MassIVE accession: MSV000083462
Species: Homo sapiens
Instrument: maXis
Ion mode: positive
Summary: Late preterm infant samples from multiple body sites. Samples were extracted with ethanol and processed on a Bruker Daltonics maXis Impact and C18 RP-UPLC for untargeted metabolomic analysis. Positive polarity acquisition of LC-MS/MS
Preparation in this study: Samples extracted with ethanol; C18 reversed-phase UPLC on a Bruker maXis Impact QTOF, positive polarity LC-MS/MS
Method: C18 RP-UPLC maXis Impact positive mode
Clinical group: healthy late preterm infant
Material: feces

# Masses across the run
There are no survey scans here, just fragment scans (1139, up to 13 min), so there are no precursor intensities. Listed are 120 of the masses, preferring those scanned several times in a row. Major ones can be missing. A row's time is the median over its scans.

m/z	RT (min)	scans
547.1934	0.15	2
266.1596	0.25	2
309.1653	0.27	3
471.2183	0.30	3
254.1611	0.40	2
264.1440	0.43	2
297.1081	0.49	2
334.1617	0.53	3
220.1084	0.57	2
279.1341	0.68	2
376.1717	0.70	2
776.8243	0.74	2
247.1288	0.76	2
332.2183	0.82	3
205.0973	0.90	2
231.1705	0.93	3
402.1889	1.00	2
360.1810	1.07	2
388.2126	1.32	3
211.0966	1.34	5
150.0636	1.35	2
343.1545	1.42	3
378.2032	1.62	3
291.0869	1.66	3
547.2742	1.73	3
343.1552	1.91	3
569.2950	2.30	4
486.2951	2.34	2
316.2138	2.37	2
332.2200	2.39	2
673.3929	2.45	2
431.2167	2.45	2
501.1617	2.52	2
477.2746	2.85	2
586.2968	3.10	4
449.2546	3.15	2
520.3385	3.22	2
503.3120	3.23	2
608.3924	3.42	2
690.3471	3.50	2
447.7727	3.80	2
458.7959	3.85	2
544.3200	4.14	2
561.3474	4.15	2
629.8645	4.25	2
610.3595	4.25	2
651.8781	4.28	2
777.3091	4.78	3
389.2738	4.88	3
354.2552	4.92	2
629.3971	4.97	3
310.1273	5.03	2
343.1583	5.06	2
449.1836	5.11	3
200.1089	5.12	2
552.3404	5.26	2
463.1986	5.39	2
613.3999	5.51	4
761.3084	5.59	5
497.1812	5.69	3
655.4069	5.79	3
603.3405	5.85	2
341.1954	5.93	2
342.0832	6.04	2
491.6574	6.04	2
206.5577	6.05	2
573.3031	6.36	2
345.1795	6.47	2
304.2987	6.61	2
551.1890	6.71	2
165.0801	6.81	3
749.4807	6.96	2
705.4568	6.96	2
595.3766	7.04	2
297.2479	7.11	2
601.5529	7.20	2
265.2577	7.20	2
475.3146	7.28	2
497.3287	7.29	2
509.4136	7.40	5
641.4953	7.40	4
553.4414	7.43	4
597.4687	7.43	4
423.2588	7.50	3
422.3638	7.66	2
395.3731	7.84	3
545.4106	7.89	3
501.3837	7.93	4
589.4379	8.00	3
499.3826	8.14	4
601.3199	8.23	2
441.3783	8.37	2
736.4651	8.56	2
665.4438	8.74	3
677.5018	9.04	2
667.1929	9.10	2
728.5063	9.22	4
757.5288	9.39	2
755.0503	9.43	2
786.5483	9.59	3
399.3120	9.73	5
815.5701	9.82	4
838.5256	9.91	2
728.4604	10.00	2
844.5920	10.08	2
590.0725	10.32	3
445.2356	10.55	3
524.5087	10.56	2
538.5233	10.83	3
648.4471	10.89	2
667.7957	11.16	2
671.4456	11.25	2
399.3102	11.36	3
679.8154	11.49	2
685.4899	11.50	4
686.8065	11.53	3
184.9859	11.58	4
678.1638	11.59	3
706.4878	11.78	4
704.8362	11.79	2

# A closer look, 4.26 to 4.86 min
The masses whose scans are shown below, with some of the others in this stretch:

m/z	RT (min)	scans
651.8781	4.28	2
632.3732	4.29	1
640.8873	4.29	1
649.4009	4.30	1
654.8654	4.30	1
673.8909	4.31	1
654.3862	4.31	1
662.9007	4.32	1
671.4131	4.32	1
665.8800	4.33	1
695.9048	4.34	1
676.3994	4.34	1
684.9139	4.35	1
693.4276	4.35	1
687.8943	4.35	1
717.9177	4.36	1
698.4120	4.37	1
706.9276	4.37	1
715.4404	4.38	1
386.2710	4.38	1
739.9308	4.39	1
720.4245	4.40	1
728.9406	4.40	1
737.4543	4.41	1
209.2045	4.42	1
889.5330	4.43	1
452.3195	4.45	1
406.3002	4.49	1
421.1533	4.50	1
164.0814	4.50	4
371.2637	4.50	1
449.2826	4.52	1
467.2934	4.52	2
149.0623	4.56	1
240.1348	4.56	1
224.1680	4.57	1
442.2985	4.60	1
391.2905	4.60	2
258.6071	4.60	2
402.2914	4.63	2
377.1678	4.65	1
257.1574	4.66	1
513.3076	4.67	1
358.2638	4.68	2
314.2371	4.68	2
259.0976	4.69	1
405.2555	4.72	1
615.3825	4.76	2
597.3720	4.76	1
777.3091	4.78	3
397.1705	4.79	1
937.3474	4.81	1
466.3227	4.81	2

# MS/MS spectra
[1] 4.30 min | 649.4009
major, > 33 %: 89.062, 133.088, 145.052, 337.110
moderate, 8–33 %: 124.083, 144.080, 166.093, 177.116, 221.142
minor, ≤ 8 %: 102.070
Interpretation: No annotation.

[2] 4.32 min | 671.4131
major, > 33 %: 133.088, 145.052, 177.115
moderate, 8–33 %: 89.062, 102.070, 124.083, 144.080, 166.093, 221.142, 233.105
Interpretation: Tentative composition C35H55N6O7+. The call may need more than this one scan.
Structure candidates for C35H54N6O7 [M+H]+, most likely first:
  CC(C)CC(NC(=O)C(Cc1ccccc1)NC(=O)C1CCCN1C(=O)C1CCCN1C(=O)C(NC(=O)C(N)C(C)C)C(C)C)C(=O)O: 0.10
  something else: 0.90
Peaks:
  144.080 C10H10N+
  145.052 C7H5N4+
  177.115 C9H13N4+

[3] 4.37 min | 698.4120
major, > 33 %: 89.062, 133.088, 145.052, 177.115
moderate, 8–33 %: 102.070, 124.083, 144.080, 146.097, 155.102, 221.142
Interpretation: Low-mass fragments fit 89.062 C4H9O2+. Often a marker: 89.062 (polyethylene glycol unit); isomers are possible.

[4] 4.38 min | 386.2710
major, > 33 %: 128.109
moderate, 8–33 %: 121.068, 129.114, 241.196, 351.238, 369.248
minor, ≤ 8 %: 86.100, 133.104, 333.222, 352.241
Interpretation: Ranked ion formulas (unconfirmed): C21H40NO3S+ 0.37. Precursor loses NH3 to 369.248.

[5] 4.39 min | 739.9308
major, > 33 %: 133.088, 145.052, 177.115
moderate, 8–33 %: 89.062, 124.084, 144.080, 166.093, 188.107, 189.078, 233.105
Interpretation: Low-mass fragments fit 89.062 C4H9O2+. Often a marker: 89.062 (polyethylene glycol unit); isomers are possible.

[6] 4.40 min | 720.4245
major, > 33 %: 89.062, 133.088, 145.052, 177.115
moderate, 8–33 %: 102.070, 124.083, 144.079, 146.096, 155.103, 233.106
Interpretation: Low-mass fragments fit 89.062 C4H9O2+. Often a marker: 89.062 (polyethylene glycol unit); isomers are possible.

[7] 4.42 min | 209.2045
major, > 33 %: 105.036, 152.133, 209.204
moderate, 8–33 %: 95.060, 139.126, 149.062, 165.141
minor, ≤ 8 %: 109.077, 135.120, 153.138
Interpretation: Low-mass fragments fit 165.141 C10H17N2+, 109.077 C6H9N2+.

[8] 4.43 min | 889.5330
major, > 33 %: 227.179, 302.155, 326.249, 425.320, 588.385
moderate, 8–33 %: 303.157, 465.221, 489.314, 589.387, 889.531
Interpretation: [M+H]+ of C47H68N8O9; a weak lead is CC(C)CC(N)C(=O)NC(CC(C)C)C(=O)NC(C(=O)NC(C(=O)NC(Cc1ccc(O)cc1)C(=O)N1CCCC1C(=O)NC(Cc1c[nH]c2ccccc12)C(=O)O)C(C)C)C(C)C or something close to it. Class: Polypeptides.

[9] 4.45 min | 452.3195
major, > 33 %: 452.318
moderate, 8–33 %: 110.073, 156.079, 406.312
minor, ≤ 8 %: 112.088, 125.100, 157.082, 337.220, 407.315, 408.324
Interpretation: Ranked ion formulas (unconfirmed): C22H47NO6P+ 0.21. Precursor loses CH2O2 to 406.312.

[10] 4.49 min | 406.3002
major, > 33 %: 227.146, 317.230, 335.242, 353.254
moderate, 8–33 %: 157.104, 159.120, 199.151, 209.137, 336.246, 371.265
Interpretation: Tentatively CC(CCC(N)=O)C1CCC2C3C(O)CC4CC(O)CCC4(C)C3CC(=O)C12C (C24H39NO4, [M+H]+). Class: Steroids and steroid derivatives.
Structure candidates for C24H39NO4 [M+H]+, most likely first:
  CC(CCC(N)=O)C1CCC2C3C(O)CC4CC(O)CCC4(C)C3CC(=O)C12C: 0.51
  something else: 0.49
Peaks:
  199.151 C15H19+
  317.230 C24H29+
  335.242 C24H31O+

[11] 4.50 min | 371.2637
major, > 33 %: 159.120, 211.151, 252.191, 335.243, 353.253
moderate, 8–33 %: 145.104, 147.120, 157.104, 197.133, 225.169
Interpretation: C24H35O3+; most likely C24H38O5 as [M+H-2H2O]+. No structure assigned. Class: Steroids and steroid derivatives.
Structure candidates for C24H38O5 [M+H-2H2O]+, most likely first:
  CC(CCC(=O)O)C1CCC2C3C(=CC(O)C12C)C1(C)CCC(O)CC1CC3O: 0.12
  CC(CCC(=O)O)C1CCC2C3C(=O)C(O)C4CC(O)CCC4(C)C3CCC12C: 0.10
  CC(CCC(=O)O)C1CCC2C3C(O)C=C4CC(O)CCC4(C)C3C(O)CC12C: 0.03
  something else: 0.75
Peaks:
  197.133 C15H17+
  211.151 C16H19+
  353.253 C24H33O2+ (H2O lost)

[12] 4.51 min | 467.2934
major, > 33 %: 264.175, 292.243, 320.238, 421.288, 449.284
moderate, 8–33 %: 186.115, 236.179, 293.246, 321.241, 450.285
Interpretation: Ranked ion formulas (unconfirmed): C28H39N2O4+ 0.72. Top candidate: [M+H]+ of C28H38N2O4. If C28H39N2O4+: peaks explained: 449.284 C28H37N2O3+, 421.288 C27H37N2O2+, 320.238 C23H30N+, 264.175 C19H22N+. Precursor loses H2O to 449.284, CH2O2 to 421.288.

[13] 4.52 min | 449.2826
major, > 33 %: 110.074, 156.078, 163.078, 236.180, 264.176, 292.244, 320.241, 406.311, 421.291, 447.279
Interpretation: Tentative composition C23H37N4O5+. This scan alone may not settle the call.
Peaks:
  156.078 C6H10N3O2+

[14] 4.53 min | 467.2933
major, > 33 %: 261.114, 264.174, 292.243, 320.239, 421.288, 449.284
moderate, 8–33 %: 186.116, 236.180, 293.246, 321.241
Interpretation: Ranked ion formulas (unconfirmed): C28H39N2O4+ 0.69. Top candidate: [M+H]+ of C28H38N2O4. If C28H39N2O4+: fragment formulas: 449.284 C28H37N2O3+, 421.288 C27H37N2O2+, 320.239 C23H30N+, 264.174 C19H22N+, 261.114 C15H17O4+. Precursor loses H2O to 449.284, CH2O2 to 421.288.

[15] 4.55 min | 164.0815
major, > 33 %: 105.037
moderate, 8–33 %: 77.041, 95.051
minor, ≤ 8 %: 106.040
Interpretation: Tentative composition C8H10N3O+. Some main peaks are unassigned, so the spectrum may be mixed.

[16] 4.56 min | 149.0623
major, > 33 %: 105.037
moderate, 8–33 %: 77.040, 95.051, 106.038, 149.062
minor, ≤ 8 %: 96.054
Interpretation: Ranked ion formulas (unconfirmed): C6H13O2S+ 0.24. Low-mass fragments fit 95.051 C6H7O+.

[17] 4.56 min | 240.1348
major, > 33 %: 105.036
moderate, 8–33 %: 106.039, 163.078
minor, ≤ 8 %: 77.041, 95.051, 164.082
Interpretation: Ranked ion formulas (unconfirmed): C11H18N3O3+ 0.51. Top candidate: [M+H]+ of C11H17N3O3. If C11H18N3O3+: fragments: 105.036 C7H5O+, 95.051 C6H7O+.

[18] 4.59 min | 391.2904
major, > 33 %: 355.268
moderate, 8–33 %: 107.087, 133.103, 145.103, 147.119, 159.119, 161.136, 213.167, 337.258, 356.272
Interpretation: Ranked ion formulas (unconfirmed): C21H43O4S+ 0.24. Precursor loses 2 H2O to 355.268, 3 H2O to 337.258. Low-mass fragments fit 107.087 C8H11+.

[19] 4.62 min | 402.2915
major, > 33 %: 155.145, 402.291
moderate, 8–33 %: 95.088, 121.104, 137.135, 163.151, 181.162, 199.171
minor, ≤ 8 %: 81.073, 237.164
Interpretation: Low-mass fragments fit 155.145 C10H19O+, 137.135 C10H17+, 121.104 C9H13+.

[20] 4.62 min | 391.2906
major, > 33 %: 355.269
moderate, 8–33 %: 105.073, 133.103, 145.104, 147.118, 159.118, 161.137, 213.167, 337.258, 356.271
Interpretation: Ranked ion formulas (unconfirmed): C21H43O4S+ 0.21. Precursor loses 2 H2O to 355.269, 3 H2O to 337.258.

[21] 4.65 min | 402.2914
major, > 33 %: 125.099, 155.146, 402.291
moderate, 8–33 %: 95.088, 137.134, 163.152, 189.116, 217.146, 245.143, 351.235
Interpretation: Low-mass fragments fit 137.134 C10H17+.

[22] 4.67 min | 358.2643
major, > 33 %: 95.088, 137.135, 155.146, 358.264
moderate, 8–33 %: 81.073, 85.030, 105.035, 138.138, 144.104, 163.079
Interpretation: Low-mass fragments fit 155.146 C10H19O+, 137.135 C10H17+, 95.088 C7H11+, 85.030 C4H5O2+.

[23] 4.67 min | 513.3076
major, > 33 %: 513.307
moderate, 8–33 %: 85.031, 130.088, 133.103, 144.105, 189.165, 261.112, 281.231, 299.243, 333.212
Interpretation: Low-mass fragments fit 85.031 C4H5O2+.

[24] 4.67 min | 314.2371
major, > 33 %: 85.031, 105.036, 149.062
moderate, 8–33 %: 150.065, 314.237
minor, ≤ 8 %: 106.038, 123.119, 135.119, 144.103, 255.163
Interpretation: Tentative composition C17H32NO4+. This scan alone may not settle the call.
Peaks:
  105.036 C7H5O+
  144.103 C7H14NO2+
  149.062 C9H9O2+
  314.237 C17H32NO4+ (precursor)

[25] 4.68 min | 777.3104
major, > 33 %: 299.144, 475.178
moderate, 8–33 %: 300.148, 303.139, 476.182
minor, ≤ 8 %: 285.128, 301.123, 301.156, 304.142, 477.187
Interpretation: C39H45N4O13+; most likely C39H44N4O13 as [M+H]+. No structure assigned. Class: Tetrapyrroles and derivatives.

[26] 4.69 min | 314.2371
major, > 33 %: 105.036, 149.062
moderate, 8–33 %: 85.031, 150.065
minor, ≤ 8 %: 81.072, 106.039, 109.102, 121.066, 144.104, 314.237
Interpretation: Tentative composition C17H32NO4+. This scan alone may not settle the call.
Peaks:
  105.036 C7H5O+
  149.062 C9H9O2+
  314.237 C17H32NO4+ (precursor)

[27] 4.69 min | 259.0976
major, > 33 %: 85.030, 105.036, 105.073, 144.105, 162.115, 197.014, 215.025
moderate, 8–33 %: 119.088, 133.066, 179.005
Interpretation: Tentative composition C13H16NaO4+. This ion alone may not settle the call. Some main peaks are unassigned, so the spectrum may be mixed.

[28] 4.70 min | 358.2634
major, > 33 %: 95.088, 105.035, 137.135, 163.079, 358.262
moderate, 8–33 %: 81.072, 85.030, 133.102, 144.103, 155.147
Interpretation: C19H36NO5+; most likely C19H35NO5 as [M+H]+. No structure assigned.

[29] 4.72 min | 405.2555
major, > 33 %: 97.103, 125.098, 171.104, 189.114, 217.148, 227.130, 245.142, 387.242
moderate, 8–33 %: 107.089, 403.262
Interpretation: Low-mass fragments fit 125.098 C8H13O+, 97.103 C7H13+.

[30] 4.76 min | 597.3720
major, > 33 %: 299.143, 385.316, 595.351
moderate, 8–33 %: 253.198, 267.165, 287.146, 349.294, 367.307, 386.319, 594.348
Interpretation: Tentative composition C32H53O10+. This ion alone may not settle the call.
Peaks:
  253.198 C19H25+
  287.146 C21H19O+
  299.143 C22H19O+
  349.294 C19H41O5+
  385.316 C26H41O2+

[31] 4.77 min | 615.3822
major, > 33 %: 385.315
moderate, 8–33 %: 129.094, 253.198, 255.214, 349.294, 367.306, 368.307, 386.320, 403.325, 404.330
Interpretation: C32H55O11+; most likely C32H54O11 as [M+H]+. No structure assigned. Class: Steroids and steroid derivatives.
Peaks:
  253.198 C19H25+
  255.214 C19H27+
  349.294 C19H41O5+
  385.315 C26H41O2+
  403.325 C26H43O3+

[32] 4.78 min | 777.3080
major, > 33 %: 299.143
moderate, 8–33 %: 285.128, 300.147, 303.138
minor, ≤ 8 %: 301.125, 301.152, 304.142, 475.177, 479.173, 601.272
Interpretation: C39H45N4O13+; most likely C39H44N4O13 as [M+H]+. No structure assigned. Class: Tetrapyrroles and derivatives.

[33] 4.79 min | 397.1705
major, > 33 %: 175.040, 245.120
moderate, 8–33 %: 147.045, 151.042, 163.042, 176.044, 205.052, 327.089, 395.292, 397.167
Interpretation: Tentative composition C23H25O6+.
Peaks:
  147.045 C9H7O2+
  151.042 C8H7O3+
  175.040 C10H7O3+
  205.052 C11H9O4+
  245.120 C15H17O3+
  327.089 C18H15O6+ (C5H10 lost)
  397.167 C23H25O6+ (precursor)

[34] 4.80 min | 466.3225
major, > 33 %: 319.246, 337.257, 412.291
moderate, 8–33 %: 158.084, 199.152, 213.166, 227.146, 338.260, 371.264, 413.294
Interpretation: [M+H]+ of C26H43NO6, probably glycocholic acid, CC(CCC(=O)NCC(=O)O)C1CCC2C3C(O)CC4CC(O)CCC4(C)C3CC(O)C12C. Class: Steroids and steroid derivatives.
Structure candidates for C26H43NO6 [M+H]+, most likely first:
  glycocholic acid, CC(CCC(=O)NCC(=O)O)C1CCC2C3C(O)CC4CC(O)CCC4(C)C3CC(O)C12C: 0.87
  something else: 0.13
Peaks:
  158.084 C7H12NO3+ from *C(C)CCC(=O)NCC(=O)O
  213.166 C16H21+
  227.146 C16H19O+
  371.264 C24H35O3+
  412.291 C26H38NO3+ (3 H2O lost)

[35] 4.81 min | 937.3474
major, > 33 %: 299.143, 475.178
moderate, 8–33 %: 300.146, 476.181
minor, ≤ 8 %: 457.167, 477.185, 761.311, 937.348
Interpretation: [M+H]+ of C45H52N4O18; a weak lead is Bilirubin diglucuronide, C=CC1=C(C)C(=Cc2[nH]c(Cc3[nH]c(C=C4NC(=O)C(C)=C4C=C)c(C)c3CCC(=O)OC3OC(C(=O)O)C(O)C(O)C3O)c(CCC(=O)OC3OC(C(=O)O)C(O)C(O)C3O)c2C)NC1=O or something close to it. Class: Tetrapyrroles and derivatives.
Structure candidates for C45H52N4O18 [M+H]+, most likely first:
  Bilirubin diglucuronide, C=CC1=C(C)C(=Cc2[nH]c(Cc3[nH]c(C=C4NC(=O)C(C)=C4C=C)c(C)c3CCC(=O)OC3OC(C(=O)O)C(O)C(O)C3O)c(CCC(=O)OC3OC(C(=O)O)C(O)C(O)C3O)c2C)NC1=O: 0.30
  C=CC1=C(C)C(OC(=O)C2OC(O)C(O)C(O)C2O)=NC1=Cc1[nH]c(Cc2[nH]c(C=C3N=C(OC(=O)C4OC(O)C(O)C(O)C4O)C(C=C)=C3C)c(C)c2CCC(=O)O)c(CCC(=O)O)c1C: 0.04
  something else: 0.66

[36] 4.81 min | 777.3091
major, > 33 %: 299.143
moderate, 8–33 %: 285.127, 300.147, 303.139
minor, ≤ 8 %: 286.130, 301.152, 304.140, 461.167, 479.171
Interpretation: C39H45N4O13+; most likely C39H44N4O13 as [M+H]+. No structure assigned.

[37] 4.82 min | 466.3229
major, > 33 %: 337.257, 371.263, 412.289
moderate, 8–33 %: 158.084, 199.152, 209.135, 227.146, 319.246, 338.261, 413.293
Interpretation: [M+H]+ of C26H43NO6; probably glycocholic acid, CC(CCC(=O)NCC(=O)O)C1CCC2C3C(O)CC4CC(O)CCC4(C)C3CC(O)C12C or a near isomer. Class: Steroids and steroid derivatives. This scan alone may not settle the call.
Structure candidates for C26H43NO6 [M+H]+, most likely first:
  glycocholic acid, CC(CCC(=O)NCC(=O)O)C1CCC2C3C(O)CC4CC(O)CCC4(C)C3CC(O)C12C: 0.18
  CC(CCC(=O)NCC(=O)O)C1CCC2C3(O)CCC4CC(O)CCC4(C)C3CC(O)C12C: 0.06
  glycohyocholic acid, CC(CCC(=O)NCC(=O)O)C1CCC2C3C(O)C(O)C4CC(O)CCC4(C)C3CCC12C: 0.05
  CC(CCC(=O)NCC(=O)O)C1CCC2C3CC(O)C4C(O)CCCC4(C)C3CC(O)C12C: 0.03
  something else: 0.68
Peaks:
  209.135 C16H17+
  227.146 C16H19O+
  371.263 C24H35O3+
  412.289 C26H38NO3+ (3 H2O lost)

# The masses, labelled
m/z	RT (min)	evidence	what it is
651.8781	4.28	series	probably a PEG-type polymer or detergent, in a series 44.026 Da apart in neutral mass
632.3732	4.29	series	probably a PEG-type polymer or detergent, in a series 44.026 Da apart in neutral mass
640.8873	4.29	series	probably a PEG-type polymer or detergent, in a series 44.026 Da apart in neutral mass
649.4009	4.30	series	probably a PEG-type polymer or detergent, in a series 44.026 Da apart in neutral mass
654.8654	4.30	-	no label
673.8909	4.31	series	probably a PEG-type polymer or detergent, in a series 44.026 Da apart in neutral mass
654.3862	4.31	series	probably a PEG-type polymer or detergent, in a series 44.026 Da apart in neutral mass
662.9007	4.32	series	probably a PEG-type polymer or detergent, in a series 44.026 Da apart in neutral mass
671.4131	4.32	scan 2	tentatively C35H55N6O7+
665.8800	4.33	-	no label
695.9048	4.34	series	probably a PEG-type polymer or detergent, in a series 44.026 Da apart in neutral mass
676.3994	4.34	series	probably a PEG-type polymer or detergent, in a series 44.026 Da apart in neutral mass
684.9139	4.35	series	probably a PEG-type polymer or detergent, in a series 44.026 Da apart in neutral mass
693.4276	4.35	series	probably a PEG-type polymer or detergent, in a series 44.026 Da apart in neutral mass
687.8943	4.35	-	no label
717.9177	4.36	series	probably a PEG-type polymer or detergent, in a series 44.026 Da apart in neutral mass
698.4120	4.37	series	probably a PEG-type polymer or detergent, in a series 44.026 Da apart in neutral mass
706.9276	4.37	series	probably a PEG-type polymer or detergent, in a series 44.026 Da apart in neutral mass
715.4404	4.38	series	probably a PEG-type polymer or detergent, in a series 44.026 Da apart in neutral mass
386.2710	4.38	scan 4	no label
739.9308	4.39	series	probably a PEG-type polymer or detergent, in a series 44.026 Da apart in neutral mass
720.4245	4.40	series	probably a PEG-type polymer or detergent, in a series 44.026 Da apart in neutral mass
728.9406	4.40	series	probably a PEG-type polymer or detergent, in a series 44.026 Da apart in neutral mass
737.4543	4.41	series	probably a PEG-type polymer or detergent, in a series 44.026 Da apart in neutral mass
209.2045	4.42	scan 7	no label
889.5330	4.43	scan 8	tentatively CC(C)CC(N)C(=O)NC(CC(C)C)C(=O)NC(C(=O)NC(C(=O)NC(Cc1ccc(O)cc1)C(=O)N1CCCC1C(=O)NC(Cc1c[nH]c2ccccc12)C(=O)O)C(C)C)C(C)C or an isomer, C47H68N8O9 [M+H]+
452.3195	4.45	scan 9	no label
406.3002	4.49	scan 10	tentatively CC(CCC(N)=O)C1CCC2C3C(O)CC4CC(O)CCC4(C)C3CC(=O)C12C, C24H39NO4 [M+H]+
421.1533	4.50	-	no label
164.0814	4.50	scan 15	tentatively C8H10N3O+ (the spectrum may be mixed)
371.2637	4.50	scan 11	probably C24H38O5 [M+H-2H2O]+
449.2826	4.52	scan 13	tentatively C23H37N4O5+
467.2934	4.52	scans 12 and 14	no label
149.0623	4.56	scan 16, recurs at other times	no label (perhaps background, or a peak's tail)
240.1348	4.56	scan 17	no label
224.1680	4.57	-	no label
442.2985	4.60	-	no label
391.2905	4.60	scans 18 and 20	no label
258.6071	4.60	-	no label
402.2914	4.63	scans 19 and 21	no label
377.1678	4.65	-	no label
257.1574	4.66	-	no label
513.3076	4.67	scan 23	no label
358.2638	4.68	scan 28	probably C19H35NO5 [M+H]+
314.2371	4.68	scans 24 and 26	tentatively C17H32NO4+
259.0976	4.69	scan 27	tentatively C13H16NaO4+ (the spectrum may be mixed)
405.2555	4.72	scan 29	no label
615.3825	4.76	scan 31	probably C32H54O11 [M+H]+
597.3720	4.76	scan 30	tentatively C32H53O10+
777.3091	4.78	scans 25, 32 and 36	probably C39H44N4O13 [M+H]+
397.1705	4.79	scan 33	tentatively C23H25O6+
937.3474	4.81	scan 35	tentatively Bilirubin diglucuronide or an isomer, C45H52N4O18 [M+H]+
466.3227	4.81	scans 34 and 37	likely glycocholic acid, C26H43NO6 [M+H]+